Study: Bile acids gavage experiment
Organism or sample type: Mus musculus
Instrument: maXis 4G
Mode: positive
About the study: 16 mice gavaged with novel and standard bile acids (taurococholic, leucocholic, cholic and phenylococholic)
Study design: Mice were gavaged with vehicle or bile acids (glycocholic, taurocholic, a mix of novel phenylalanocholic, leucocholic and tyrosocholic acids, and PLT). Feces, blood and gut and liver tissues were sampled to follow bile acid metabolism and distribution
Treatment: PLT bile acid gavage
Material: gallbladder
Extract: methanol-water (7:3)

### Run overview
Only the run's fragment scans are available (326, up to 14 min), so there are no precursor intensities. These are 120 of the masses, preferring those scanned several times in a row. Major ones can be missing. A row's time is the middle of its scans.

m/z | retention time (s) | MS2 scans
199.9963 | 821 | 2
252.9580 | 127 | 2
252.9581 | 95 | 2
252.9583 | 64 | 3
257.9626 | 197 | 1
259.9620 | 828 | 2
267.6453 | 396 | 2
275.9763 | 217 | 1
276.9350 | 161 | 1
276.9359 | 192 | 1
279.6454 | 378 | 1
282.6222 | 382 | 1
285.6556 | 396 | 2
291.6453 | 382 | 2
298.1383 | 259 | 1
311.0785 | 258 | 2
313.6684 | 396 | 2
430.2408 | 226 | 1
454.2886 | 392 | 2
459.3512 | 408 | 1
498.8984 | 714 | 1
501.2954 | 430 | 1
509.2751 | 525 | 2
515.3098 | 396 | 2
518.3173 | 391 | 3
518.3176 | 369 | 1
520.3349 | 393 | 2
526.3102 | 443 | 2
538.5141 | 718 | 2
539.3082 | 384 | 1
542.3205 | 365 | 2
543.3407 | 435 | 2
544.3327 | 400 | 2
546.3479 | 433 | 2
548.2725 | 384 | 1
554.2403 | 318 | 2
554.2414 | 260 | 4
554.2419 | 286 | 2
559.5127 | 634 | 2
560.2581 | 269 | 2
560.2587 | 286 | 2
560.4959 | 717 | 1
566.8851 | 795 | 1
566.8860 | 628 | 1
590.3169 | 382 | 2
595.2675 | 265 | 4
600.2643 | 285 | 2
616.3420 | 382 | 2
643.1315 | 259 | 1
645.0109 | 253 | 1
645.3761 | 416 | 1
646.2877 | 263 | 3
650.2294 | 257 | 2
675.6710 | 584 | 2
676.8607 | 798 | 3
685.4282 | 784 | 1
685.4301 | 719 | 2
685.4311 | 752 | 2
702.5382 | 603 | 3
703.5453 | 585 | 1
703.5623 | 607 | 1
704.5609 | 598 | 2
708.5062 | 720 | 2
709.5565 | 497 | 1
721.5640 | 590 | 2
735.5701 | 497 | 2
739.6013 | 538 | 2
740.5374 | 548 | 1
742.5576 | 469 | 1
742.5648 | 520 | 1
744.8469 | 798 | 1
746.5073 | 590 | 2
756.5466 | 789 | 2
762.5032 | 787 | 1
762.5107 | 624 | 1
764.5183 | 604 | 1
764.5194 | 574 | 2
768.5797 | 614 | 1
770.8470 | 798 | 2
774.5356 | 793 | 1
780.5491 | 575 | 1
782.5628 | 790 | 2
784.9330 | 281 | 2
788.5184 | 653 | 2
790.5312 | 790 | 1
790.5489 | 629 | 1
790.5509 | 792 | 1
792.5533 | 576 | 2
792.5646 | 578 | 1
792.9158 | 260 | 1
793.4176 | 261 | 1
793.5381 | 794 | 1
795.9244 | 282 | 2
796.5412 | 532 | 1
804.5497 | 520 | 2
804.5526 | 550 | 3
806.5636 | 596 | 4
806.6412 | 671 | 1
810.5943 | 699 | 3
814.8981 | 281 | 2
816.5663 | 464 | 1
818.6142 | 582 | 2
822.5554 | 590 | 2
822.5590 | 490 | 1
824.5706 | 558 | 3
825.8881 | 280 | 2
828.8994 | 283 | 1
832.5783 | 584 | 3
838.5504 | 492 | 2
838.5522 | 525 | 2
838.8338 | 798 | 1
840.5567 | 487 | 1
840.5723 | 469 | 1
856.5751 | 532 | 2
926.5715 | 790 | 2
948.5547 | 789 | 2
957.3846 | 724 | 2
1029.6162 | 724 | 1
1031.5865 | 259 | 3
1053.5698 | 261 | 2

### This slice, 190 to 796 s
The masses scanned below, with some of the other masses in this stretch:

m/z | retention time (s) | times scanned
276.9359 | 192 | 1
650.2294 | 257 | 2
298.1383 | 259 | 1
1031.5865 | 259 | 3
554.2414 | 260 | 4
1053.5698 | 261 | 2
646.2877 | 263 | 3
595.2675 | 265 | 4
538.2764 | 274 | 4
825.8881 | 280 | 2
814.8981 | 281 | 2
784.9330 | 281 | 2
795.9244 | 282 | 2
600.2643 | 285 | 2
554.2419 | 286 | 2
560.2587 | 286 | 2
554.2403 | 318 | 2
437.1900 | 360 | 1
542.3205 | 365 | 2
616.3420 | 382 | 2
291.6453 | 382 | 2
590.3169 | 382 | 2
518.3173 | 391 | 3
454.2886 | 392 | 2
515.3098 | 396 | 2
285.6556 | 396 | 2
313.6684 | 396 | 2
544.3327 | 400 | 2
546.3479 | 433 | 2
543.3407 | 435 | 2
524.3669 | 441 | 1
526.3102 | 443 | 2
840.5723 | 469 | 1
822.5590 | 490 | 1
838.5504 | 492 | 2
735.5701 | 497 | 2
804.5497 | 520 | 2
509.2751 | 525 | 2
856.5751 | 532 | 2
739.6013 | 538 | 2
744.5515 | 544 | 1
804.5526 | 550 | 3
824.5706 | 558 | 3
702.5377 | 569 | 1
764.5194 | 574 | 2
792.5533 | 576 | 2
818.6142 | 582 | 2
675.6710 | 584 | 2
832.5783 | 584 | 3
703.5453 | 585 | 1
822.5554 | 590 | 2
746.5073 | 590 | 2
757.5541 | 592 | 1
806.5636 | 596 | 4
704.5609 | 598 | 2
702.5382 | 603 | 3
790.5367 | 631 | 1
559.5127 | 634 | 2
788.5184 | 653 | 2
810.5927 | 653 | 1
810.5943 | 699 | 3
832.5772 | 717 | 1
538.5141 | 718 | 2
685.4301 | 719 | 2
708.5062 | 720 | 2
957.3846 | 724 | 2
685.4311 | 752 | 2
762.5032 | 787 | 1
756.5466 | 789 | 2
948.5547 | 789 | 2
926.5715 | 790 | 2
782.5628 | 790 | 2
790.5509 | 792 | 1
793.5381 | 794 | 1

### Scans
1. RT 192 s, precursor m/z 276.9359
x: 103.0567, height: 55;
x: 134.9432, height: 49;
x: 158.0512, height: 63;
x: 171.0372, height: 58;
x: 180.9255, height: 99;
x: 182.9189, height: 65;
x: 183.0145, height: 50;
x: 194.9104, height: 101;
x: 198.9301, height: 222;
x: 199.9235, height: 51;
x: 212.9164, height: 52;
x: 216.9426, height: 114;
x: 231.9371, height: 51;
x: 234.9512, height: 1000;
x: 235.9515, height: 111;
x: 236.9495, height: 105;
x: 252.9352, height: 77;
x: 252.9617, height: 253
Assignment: Reads as inorganic or metal-containing ion.

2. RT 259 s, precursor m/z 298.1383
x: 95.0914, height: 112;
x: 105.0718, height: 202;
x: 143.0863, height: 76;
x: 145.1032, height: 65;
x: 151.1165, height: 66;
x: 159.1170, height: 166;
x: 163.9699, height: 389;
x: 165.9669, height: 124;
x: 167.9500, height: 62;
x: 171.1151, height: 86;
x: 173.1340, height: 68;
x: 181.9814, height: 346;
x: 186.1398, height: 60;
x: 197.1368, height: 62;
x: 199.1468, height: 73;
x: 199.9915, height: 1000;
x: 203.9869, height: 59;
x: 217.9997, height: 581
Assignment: No annotation.

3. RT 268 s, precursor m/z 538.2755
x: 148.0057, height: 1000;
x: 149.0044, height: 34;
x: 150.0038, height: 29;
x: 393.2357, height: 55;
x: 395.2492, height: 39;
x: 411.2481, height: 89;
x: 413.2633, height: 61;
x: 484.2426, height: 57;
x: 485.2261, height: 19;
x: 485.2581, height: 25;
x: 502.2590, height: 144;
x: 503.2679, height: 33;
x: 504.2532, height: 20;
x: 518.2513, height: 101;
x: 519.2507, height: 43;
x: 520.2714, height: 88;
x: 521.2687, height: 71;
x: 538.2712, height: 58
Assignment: Tentative: Taurocholic acid (C26H45NO7S, [M+Na]+), CC(CCC(=O)NCCS(=O)(=O)O)C1CCC2C3C(O)CC4CC(O)CCC4(C)C3CC(O)C12C, or a close isomer. Ambiguous: taurohyocholic acid (CC(CCC(=O)NCCS(=O)(=O)O)C1CCC2C3C(O)C(O)C4CC(O)CCC4(C)C3CCC12C) fits too.
Fragment ions: m/z 148.0057 C4H6NO3S+; m/z 149.0044 C6H6NaOS+; m/z 520.2714 C26H43NNaO6S+

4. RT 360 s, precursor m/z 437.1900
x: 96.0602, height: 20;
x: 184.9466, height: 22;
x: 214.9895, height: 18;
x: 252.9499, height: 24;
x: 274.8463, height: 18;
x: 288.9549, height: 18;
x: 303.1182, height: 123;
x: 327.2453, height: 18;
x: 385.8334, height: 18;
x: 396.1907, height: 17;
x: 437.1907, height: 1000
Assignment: Tentative composition C24H30NaO6+. This scan alone may not settle the call.

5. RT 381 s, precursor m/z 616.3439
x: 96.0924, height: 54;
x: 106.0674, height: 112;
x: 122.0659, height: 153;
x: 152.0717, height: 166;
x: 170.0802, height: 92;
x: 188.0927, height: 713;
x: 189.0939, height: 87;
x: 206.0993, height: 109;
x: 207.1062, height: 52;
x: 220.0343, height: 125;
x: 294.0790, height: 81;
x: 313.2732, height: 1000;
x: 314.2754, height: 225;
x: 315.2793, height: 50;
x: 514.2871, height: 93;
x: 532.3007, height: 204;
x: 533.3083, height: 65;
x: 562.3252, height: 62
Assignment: C27H55NO12P+; most likely C27H54NO12P as [M+H]+. No structure assigned.
Fragment ions: m/z 152.0717 C8H10NO2+; m/z 170.0802 C8H12NO3+; m/z 188.0927 C8H14NO4+; m/z 313.2732 C19H37O3+; m/z 533.3083 C23H50O11P+
Ranked candidates for C27H54NO12P [M+H]+: CCCCCCCCCCCCCCCC(=O)OCC(O)COP(=O)(O)OCCNCC1(O)OCC(O)C(O)C1O: 41%; CCCCCCCCCCCCCCCC(=O)OC(CO)COP(=O)(O)OCCNCC1(O)OCC(O)C(O)C1O: 13%; none of these: 46%

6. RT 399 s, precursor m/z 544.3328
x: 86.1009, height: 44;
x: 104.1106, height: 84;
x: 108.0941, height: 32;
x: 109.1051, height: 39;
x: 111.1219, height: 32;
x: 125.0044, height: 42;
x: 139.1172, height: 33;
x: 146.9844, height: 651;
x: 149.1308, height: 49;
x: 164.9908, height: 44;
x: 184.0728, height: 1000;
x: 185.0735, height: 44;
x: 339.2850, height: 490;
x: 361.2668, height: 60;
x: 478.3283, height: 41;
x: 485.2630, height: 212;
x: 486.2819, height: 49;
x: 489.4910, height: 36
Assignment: Ion formula C26H52NNaO7P+; adduct and structure open.
Fragment ions: m/z 146.9844 C4H4O4P+; m/z 339.2850 C19H40NaO3+; m/z 485.2630 C23H43NaO7P+

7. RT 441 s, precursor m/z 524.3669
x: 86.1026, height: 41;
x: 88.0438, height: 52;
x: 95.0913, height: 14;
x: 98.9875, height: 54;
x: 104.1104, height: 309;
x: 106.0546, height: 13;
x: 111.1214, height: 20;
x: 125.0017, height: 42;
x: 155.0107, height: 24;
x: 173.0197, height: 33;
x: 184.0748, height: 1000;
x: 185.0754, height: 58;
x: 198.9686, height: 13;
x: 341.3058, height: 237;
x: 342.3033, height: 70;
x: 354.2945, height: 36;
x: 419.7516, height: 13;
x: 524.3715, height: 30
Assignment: Ion formula C26H55NO7P+; adduct and structure open.
Fragment ions: m/z 341.3058 C21H41O3+; m/z 342.3033 C20H40NO3+; m/z 524.3715 precursor

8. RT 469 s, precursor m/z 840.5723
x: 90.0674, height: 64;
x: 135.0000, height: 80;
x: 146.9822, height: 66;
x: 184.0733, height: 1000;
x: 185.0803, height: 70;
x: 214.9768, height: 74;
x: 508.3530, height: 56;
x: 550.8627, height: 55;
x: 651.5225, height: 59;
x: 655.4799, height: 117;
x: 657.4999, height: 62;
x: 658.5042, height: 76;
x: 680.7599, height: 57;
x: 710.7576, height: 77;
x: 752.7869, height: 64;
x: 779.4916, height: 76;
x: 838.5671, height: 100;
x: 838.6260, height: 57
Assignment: Likely the lipid PC 38:5;O2 (C46H82NO10P, [M+H]+).
Fragment ions: m/z 185.0803 C9H13O4+

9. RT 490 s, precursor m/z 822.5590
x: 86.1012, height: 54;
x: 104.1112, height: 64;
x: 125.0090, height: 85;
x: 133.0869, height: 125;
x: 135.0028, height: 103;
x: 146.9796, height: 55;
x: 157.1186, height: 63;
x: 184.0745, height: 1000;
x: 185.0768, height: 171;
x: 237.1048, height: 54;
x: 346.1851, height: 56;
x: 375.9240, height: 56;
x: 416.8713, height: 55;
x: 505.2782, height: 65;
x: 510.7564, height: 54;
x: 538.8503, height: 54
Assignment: Likely the lipid PC 38:6;O (C46H80NO9P, [M+H]+).

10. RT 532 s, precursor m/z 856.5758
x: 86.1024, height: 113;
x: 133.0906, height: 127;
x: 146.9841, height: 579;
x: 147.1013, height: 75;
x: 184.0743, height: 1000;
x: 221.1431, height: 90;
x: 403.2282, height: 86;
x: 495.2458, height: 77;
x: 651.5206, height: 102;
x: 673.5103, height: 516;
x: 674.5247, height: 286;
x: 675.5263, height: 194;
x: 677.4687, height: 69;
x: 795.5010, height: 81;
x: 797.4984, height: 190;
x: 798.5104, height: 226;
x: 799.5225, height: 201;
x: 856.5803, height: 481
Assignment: Ion formula C48H84NNaO8P+; adduct and structure open. This scan alone may not settle the call.
Fragment ions: m/z 146.9841 C4H4O4P+; m/z 147.1013 C7H15O3+; m/z 495.2458 C24H41NaO7P+; m/z 677.4687 C41H67NaO4P+; m/z 798.5104 C44H74NNaO8P+; m/z 799.5225 C45H77NaO8P+; m/z 856.5803 precursor

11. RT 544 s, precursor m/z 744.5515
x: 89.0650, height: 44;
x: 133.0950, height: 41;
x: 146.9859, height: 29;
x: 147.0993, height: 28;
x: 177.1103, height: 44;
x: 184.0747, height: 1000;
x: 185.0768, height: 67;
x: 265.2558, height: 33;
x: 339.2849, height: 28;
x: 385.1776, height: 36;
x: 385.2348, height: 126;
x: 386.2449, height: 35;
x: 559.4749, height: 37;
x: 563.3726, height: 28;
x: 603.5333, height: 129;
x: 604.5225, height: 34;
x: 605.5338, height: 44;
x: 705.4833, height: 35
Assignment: Ion formula C41H79NO8P+; adduct and structure open.
Fragment ions: m/z 385.2348 C17H38O7P+; m/z 603.5333 C39H71O4+

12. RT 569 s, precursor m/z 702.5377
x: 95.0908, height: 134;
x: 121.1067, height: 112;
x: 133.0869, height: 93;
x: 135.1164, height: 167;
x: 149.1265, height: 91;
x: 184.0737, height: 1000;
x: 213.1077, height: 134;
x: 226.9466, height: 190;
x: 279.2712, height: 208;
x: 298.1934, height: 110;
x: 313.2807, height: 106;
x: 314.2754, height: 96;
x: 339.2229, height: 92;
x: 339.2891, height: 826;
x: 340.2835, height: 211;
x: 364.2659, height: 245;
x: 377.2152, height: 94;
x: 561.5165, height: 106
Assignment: Tentative composition C39H77NO7P+.
Fragment ions: m/z 135.1164 C10H15+; m/z 339.2891 C21H39O3+; m/z 340.2835 C20H38NO3+; m/z 364.2659 C25H34NO+

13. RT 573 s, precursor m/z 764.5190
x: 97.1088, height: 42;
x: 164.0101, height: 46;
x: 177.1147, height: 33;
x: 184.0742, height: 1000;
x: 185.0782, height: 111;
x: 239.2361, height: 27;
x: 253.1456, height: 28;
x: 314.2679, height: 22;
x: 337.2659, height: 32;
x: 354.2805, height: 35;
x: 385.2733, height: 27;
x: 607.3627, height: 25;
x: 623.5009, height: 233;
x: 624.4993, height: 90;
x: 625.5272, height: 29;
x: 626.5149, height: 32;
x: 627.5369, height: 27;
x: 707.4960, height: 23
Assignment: Ion formula C43H75NO8P+; adduct and structure open.
Fragment ions: m/z 164.0101 C4H7NO4P+

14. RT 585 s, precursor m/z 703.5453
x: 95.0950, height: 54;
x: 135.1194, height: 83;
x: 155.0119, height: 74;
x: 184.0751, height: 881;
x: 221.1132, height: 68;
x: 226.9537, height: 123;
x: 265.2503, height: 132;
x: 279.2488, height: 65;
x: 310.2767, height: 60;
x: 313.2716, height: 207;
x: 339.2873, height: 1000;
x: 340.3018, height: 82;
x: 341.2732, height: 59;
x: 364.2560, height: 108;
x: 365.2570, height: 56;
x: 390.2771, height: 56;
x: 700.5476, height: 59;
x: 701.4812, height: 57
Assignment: Tentative composition C39H77NO7P+. The selected precursor is its M+1 isotope peak.

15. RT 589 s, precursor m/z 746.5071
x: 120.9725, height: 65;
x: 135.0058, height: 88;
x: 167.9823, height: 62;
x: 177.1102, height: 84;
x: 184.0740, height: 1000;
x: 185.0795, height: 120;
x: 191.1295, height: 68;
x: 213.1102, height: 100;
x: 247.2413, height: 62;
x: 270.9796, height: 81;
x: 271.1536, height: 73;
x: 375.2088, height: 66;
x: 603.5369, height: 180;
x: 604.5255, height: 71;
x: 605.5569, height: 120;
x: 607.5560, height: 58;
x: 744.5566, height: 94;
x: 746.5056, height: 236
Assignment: Tentative composition C43H73NO7P+. Likely class: Glycerophospholipids.
Fragment ions: m/z 191.1295 C9H19O4+; m/z 247.2413 C18H31+; m/z 603.5369 C39H71O4+; m/z 605.5569 C42H71NO+•; m/z 746.5056 precursor

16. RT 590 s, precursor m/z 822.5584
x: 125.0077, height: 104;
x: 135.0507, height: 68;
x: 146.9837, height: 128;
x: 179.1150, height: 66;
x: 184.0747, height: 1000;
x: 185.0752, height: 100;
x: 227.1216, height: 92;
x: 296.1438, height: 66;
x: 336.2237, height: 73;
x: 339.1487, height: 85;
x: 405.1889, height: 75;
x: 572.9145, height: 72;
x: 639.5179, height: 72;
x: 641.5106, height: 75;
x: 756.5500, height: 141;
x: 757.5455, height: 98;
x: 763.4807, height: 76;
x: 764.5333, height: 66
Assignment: C46H81NO9P+; most likely C46H80NO9P as [M+H]+. No structure assigned. Likely class: Glycerophospholipids.
Fragment ions: m/z 146.9837 C4H4O4P+; m/z 756.5500 C42H79NO8P+

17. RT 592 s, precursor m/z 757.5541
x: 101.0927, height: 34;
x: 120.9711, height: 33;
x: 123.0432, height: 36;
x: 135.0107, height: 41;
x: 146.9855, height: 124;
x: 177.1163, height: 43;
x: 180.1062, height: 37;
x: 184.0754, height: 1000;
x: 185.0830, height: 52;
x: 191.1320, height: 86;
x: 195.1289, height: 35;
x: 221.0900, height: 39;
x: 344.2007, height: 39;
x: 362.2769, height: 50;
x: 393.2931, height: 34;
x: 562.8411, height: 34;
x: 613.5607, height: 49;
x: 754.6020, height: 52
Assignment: Likely the lipid PC 34:3 (C42H78NO8P, [M+H]+). The selected precursor is its M+1 isotope peak.

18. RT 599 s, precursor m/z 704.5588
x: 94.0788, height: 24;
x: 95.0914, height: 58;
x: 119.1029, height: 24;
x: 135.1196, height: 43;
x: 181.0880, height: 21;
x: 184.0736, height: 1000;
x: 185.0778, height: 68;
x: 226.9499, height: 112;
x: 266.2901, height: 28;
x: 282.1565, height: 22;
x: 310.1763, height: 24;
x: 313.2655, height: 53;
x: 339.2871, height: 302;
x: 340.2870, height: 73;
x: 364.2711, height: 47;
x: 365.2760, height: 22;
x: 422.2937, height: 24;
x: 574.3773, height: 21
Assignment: [M+H]+ of PC O-31:1, C39H78NO7P (rule-based lipid annotation).
Fragment ions: m/z 340.2870 C20H38NO3+

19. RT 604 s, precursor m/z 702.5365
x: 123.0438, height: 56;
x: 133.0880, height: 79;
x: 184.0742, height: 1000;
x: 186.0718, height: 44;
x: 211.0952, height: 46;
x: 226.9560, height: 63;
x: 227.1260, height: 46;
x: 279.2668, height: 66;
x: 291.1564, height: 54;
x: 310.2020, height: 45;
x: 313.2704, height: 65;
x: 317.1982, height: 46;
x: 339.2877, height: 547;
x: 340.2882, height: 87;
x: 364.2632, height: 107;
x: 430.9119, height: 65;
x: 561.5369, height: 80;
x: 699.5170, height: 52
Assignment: Tentative composition C39H77NO7P+.
Fragment ions: m/z 123.0438 C7H7O2+; m/z 211.0952 C11H15O4+; m/z 279.2668 C19H35O+; m/z 310.2020 C17H28NO4+; m/z 339.2877 C21H39O3+; m/z 561.5369 C34H74O3P+

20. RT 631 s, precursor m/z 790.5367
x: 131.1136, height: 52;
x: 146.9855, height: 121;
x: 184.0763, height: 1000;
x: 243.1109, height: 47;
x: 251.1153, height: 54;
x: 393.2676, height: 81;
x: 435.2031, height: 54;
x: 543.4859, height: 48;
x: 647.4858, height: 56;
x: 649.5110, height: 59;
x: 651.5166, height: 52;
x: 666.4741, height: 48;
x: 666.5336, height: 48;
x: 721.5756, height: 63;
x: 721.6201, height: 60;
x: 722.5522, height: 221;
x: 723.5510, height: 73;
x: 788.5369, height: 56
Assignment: Tentative composition C45H77NO8P+. Likely class: Glycerophospholipids.
Fragment ions: m/z 146.9855 C4H4O4P+

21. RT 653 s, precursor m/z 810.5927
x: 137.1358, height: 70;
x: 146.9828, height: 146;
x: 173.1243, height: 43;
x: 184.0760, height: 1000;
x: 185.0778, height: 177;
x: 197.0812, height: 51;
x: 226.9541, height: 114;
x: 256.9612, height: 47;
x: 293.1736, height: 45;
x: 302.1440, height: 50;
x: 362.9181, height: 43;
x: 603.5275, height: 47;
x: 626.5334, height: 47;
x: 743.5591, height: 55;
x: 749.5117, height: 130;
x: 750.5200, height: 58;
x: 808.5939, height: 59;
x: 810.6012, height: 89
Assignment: Likely the lipid PC 38:4 (C46H84NO8P, [M+H]+).
Fragment ions: m/z 197.0812 C10H13O4+; m/z 293.1736 C17H25O4+; m/z 743.5591 C42H80O8P+

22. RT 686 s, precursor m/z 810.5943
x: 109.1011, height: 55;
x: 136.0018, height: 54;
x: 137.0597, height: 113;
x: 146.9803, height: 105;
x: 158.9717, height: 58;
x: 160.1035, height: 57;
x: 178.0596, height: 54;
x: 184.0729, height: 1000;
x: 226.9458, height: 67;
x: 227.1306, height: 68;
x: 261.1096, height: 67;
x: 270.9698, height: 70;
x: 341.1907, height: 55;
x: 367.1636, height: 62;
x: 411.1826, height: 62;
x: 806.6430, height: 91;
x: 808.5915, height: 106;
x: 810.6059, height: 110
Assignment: C46H85NO8P+; most likely C46H84NO8P as [M+H]+. No structure assigned.
Fragment ions: m/z 109.1011 C8H13+; m/z 137.0597 C8H9O2+; m/z 261.1096 C8H22O7P+; m/z 810.6059 precursor

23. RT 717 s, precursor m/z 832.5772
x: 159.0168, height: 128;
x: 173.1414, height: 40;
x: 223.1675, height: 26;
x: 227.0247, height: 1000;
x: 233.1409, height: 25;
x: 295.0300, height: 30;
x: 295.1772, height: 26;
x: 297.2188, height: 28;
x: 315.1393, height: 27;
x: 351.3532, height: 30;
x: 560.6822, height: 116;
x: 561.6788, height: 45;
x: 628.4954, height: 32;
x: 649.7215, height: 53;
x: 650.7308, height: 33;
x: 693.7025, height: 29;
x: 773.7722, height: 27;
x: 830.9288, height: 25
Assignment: Likely the lipid PC 38:4 (C46H84NO8P, [M+Na]+). Another ion of the same compound would help confirm this.
Fragment ions: m/z 159.0168 C5H5NO5+•

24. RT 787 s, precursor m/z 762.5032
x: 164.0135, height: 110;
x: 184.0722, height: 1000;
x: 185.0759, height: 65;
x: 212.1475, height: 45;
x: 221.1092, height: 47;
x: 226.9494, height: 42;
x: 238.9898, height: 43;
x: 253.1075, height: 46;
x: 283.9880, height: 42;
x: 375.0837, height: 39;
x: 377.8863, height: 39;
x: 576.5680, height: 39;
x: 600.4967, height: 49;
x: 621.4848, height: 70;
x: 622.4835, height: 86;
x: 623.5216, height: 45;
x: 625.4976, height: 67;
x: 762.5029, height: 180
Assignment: Tentative composition C43H73NO8P+.
Fragment ions: m/z 253.1075 C13H17O5+; m/z 625.4976 C37H70O5P+; m/z 762.5029 precursor

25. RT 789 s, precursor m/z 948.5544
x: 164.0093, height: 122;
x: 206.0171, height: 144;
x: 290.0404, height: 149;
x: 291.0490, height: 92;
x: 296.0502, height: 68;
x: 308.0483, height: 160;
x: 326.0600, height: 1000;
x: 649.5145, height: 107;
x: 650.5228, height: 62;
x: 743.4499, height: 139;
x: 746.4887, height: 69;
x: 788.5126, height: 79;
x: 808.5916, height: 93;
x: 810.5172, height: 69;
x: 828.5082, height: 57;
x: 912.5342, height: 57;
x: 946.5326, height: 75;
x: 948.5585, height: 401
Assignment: C49H84NNaO13P+; most likely C49H84NO13P as [M+Na]+. No structure assigned. Another ion of the same compound would help confirm this.
Fragment ions: m/z 164.0093 C2H8NNaO4P+; m/z 290.0404 C8H14NNaO7P+; m/z 948.5585 precursor

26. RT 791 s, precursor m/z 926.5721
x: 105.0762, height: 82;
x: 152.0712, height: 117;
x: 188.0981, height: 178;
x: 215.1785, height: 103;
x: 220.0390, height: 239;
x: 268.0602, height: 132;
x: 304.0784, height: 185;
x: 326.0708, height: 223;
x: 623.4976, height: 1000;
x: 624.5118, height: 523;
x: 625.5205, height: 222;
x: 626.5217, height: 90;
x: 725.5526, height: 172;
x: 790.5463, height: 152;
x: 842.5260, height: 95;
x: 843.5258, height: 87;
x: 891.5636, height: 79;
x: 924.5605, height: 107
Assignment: Elutes with scan 25, and together they fit one molecule, C49H84NO13P, as [M+Na]+ there and [M+H]+ here. So this ion is probably C49H85NO13P+.
Fragment ions: m/z 152.0712 C8H10NO2+; m/z 215.1785 C16H23+; m/z 624.5118 C37H71NO4P+

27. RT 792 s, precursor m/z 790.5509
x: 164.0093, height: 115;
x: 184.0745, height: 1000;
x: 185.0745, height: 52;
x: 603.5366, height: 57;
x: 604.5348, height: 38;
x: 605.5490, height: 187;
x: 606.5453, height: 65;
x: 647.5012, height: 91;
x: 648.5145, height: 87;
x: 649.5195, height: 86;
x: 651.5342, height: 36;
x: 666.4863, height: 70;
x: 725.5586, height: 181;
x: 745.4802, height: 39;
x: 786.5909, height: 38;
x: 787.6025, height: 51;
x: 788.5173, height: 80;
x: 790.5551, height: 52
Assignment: Tentative composition C42H81NO10P+.
Fragment ions: m/z 603.5366 C39H71O4+; m/z 605.5490 C39H73O4+; m/z 606.5453 C38H72NO4+; m/z 647.5012 C36H72O7P+; m/z 648.5145 C39H71NO4P+; m/z 649.5195 C36H74O7P+; m/z 790.5551 precursor

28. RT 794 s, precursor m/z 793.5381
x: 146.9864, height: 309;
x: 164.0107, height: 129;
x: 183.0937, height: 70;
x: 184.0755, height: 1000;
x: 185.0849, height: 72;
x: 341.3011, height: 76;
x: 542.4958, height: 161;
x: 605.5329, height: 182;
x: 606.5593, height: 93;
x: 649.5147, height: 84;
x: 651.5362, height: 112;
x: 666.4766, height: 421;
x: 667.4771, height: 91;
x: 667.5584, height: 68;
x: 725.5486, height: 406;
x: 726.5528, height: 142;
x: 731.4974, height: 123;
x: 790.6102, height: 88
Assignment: Tentatively the lipid PC 36:7 (C44H74NO8P, [M+NH4]+). This scan alone may not settle the call.
Fragment ions: m/z 164.0107 C4H7NO4P+; m/z 542.4958 C36H64NO2+; m/z 606.5593 C42H72NO+; m/z 731.4974 C43H72O7P+

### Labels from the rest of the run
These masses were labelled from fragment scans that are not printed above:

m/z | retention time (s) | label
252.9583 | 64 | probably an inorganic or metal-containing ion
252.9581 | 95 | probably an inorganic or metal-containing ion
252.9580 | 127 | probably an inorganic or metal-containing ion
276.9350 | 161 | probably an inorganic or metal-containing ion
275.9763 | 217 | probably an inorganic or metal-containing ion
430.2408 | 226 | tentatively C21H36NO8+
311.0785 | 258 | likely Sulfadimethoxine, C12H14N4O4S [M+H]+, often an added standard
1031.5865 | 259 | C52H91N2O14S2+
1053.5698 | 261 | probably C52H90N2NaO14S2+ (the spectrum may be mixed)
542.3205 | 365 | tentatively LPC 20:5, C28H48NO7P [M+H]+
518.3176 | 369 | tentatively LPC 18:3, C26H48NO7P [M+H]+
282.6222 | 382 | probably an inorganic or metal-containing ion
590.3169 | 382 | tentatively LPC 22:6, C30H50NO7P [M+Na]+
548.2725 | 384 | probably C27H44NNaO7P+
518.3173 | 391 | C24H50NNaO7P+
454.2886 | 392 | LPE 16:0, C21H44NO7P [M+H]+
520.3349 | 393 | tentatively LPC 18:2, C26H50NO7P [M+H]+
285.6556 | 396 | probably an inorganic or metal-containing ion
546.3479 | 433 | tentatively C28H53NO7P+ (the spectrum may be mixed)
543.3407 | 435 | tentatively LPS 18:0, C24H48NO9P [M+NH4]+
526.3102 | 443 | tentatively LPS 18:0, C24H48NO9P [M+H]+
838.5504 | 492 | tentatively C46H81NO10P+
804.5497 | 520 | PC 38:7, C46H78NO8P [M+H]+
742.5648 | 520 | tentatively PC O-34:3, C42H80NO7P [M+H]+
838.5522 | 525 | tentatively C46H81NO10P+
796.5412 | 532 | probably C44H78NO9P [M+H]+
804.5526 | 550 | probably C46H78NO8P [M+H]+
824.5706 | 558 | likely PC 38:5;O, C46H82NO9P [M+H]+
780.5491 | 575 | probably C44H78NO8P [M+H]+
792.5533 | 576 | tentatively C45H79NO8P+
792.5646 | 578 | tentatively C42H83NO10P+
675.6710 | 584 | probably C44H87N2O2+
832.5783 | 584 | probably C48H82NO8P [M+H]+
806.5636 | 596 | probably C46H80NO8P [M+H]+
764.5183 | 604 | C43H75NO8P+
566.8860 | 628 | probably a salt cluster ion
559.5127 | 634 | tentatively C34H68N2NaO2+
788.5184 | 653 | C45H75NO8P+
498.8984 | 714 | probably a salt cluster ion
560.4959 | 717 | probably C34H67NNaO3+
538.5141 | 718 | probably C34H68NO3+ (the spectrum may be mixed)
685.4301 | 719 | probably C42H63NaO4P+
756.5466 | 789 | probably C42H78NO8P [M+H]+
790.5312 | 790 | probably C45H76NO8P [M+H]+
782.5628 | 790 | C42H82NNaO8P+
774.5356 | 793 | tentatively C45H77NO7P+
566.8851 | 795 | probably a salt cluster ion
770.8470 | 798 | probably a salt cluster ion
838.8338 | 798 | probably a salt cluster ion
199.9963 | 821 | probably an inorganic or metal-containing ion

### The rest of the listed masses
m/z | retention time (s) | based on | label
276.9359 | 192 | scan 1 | probably an inorganic or metal-containing ion
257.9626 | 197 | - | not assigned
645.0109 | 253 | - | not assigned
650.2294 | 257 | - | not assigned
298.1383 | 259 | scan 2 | not assigned
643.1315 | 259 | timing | probably [2M+Na]+ of the molecule that gives 311.0785 (likely Sulfadimethoxine), often an added standard
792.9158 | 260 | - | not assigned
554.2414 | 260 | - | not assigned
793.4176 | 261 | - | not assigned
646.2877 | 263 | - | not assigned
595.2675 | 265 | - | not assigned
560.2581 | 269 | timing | probably [M+2Na-H]+ of the molecule that gives 538.2764 (tentatively Taurocholic acid or an isomer)
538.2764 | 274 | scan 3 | tentatively Taurocholic acid or an isomer, C26H45NO7S [M+Na]+
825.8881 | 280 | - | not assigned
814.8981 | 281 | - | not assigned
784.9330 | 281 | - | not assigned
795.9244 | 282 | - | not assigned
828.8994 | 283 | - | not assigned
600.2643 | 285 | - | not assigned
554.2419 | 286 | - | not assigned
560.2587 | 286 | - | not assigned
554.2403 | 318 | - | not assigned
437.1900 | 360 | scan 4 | tentatively C24H30NaO6+
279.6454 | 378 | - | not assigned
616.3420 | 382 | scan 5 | probably C27H54NO12P [M+H]+
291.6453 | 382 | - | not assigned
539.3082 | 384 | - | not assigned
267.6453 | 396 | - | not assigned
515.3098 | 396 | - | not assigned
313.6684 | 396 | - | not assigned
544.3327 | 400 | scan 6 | C26H52NNaO7P+
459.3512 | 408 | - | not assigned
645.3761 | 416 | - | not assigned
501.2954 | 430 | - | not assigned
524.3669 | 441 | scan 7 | C26H55NO7P+
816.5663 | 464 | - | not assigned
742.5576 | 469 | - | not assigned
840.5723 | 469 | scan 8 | likely PC 38:5;O2, C46H82NO10P [M+H]+
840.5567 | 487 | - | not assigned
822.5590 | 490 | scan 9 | likely PC 38:6;O, C46H80NO9P [M+H]+
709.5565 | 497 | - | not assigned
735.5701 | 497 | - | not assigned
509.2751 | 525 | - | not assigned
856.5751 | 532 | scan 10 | probably C48H84NNaO8P+
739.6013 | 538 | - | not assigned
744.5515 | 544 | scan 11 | C41H79NO8P+
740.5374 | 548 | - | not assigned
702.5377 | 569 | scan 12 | tentatively C39H77NO7P+
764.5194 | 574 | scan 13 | C43H75NO8P+
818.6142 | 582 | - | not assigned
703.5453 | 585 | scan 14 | perhaps an isotope peak of C39H77NO7P+
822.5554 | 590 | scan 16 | probably C46H80NO9P [M+H]+
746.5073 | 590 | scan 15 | tentatively C43H73NO7P+
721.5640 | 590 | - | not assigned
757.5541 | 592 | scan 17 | perhaps an isotope peak of C42H79NO8P+
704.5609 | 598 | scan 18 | PC O-31:1, C39H78NO7P [M+H]+
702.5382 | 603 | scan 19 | tentatively C39H77NO7P+
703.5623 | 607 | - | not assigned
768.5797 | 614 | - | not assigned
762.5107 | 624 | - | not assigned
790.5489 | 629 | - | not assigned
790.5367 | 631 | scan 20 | tentatively C45H77NO8P+
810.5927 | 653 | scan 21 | likely PC 38:4, C46H84NO8P [M+H]+
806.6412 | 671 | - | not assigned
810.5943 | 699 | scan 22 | probably C46H84NO8P [M+H]+
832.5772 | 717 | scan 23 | likely PC 38:4, C46H84NO8P [M+Na]+
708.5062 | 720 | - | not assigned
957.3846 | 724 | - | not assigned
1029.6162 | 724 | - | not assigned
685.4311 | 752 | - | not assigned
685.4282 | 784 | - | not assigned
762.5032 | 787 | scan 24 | tentatively C43H73NO8P+
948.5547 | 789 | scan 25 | probably C49H84NO13P [M+Na]+
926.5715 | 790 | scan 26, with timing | probably [M+H]+ of the molecule that gives 948.5547 (C49H84NO13P)
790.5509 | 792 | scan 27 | tentatively C42H81NO10P+
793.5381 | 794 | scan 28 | tentatively PC 36:7, C44H74NO8P [M+NH4]+
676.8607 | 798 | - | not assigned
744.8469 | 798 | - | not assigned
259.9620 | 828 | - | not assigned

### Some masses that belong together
- At 258 s, 2 masses probably come from one molecule, likely Sulfadimethoxine (C12H14N4O4S), often an added standard: 311.0785 [M+H]+ and 643.1315 [2M+Na]+.
- At 274 s, 2 masses probably come from one molecule, tentatively Taurocholic acid or an isomer (C26H45NO7S): 538.2764 [M+Na]+ and 560.2581 [M+2Na-H]+.
- At 789 s, 2 masses probably come from one molecule, C49H84NO13P: 948.5547 [M+Na]+ and 926.5715 [M+H]+.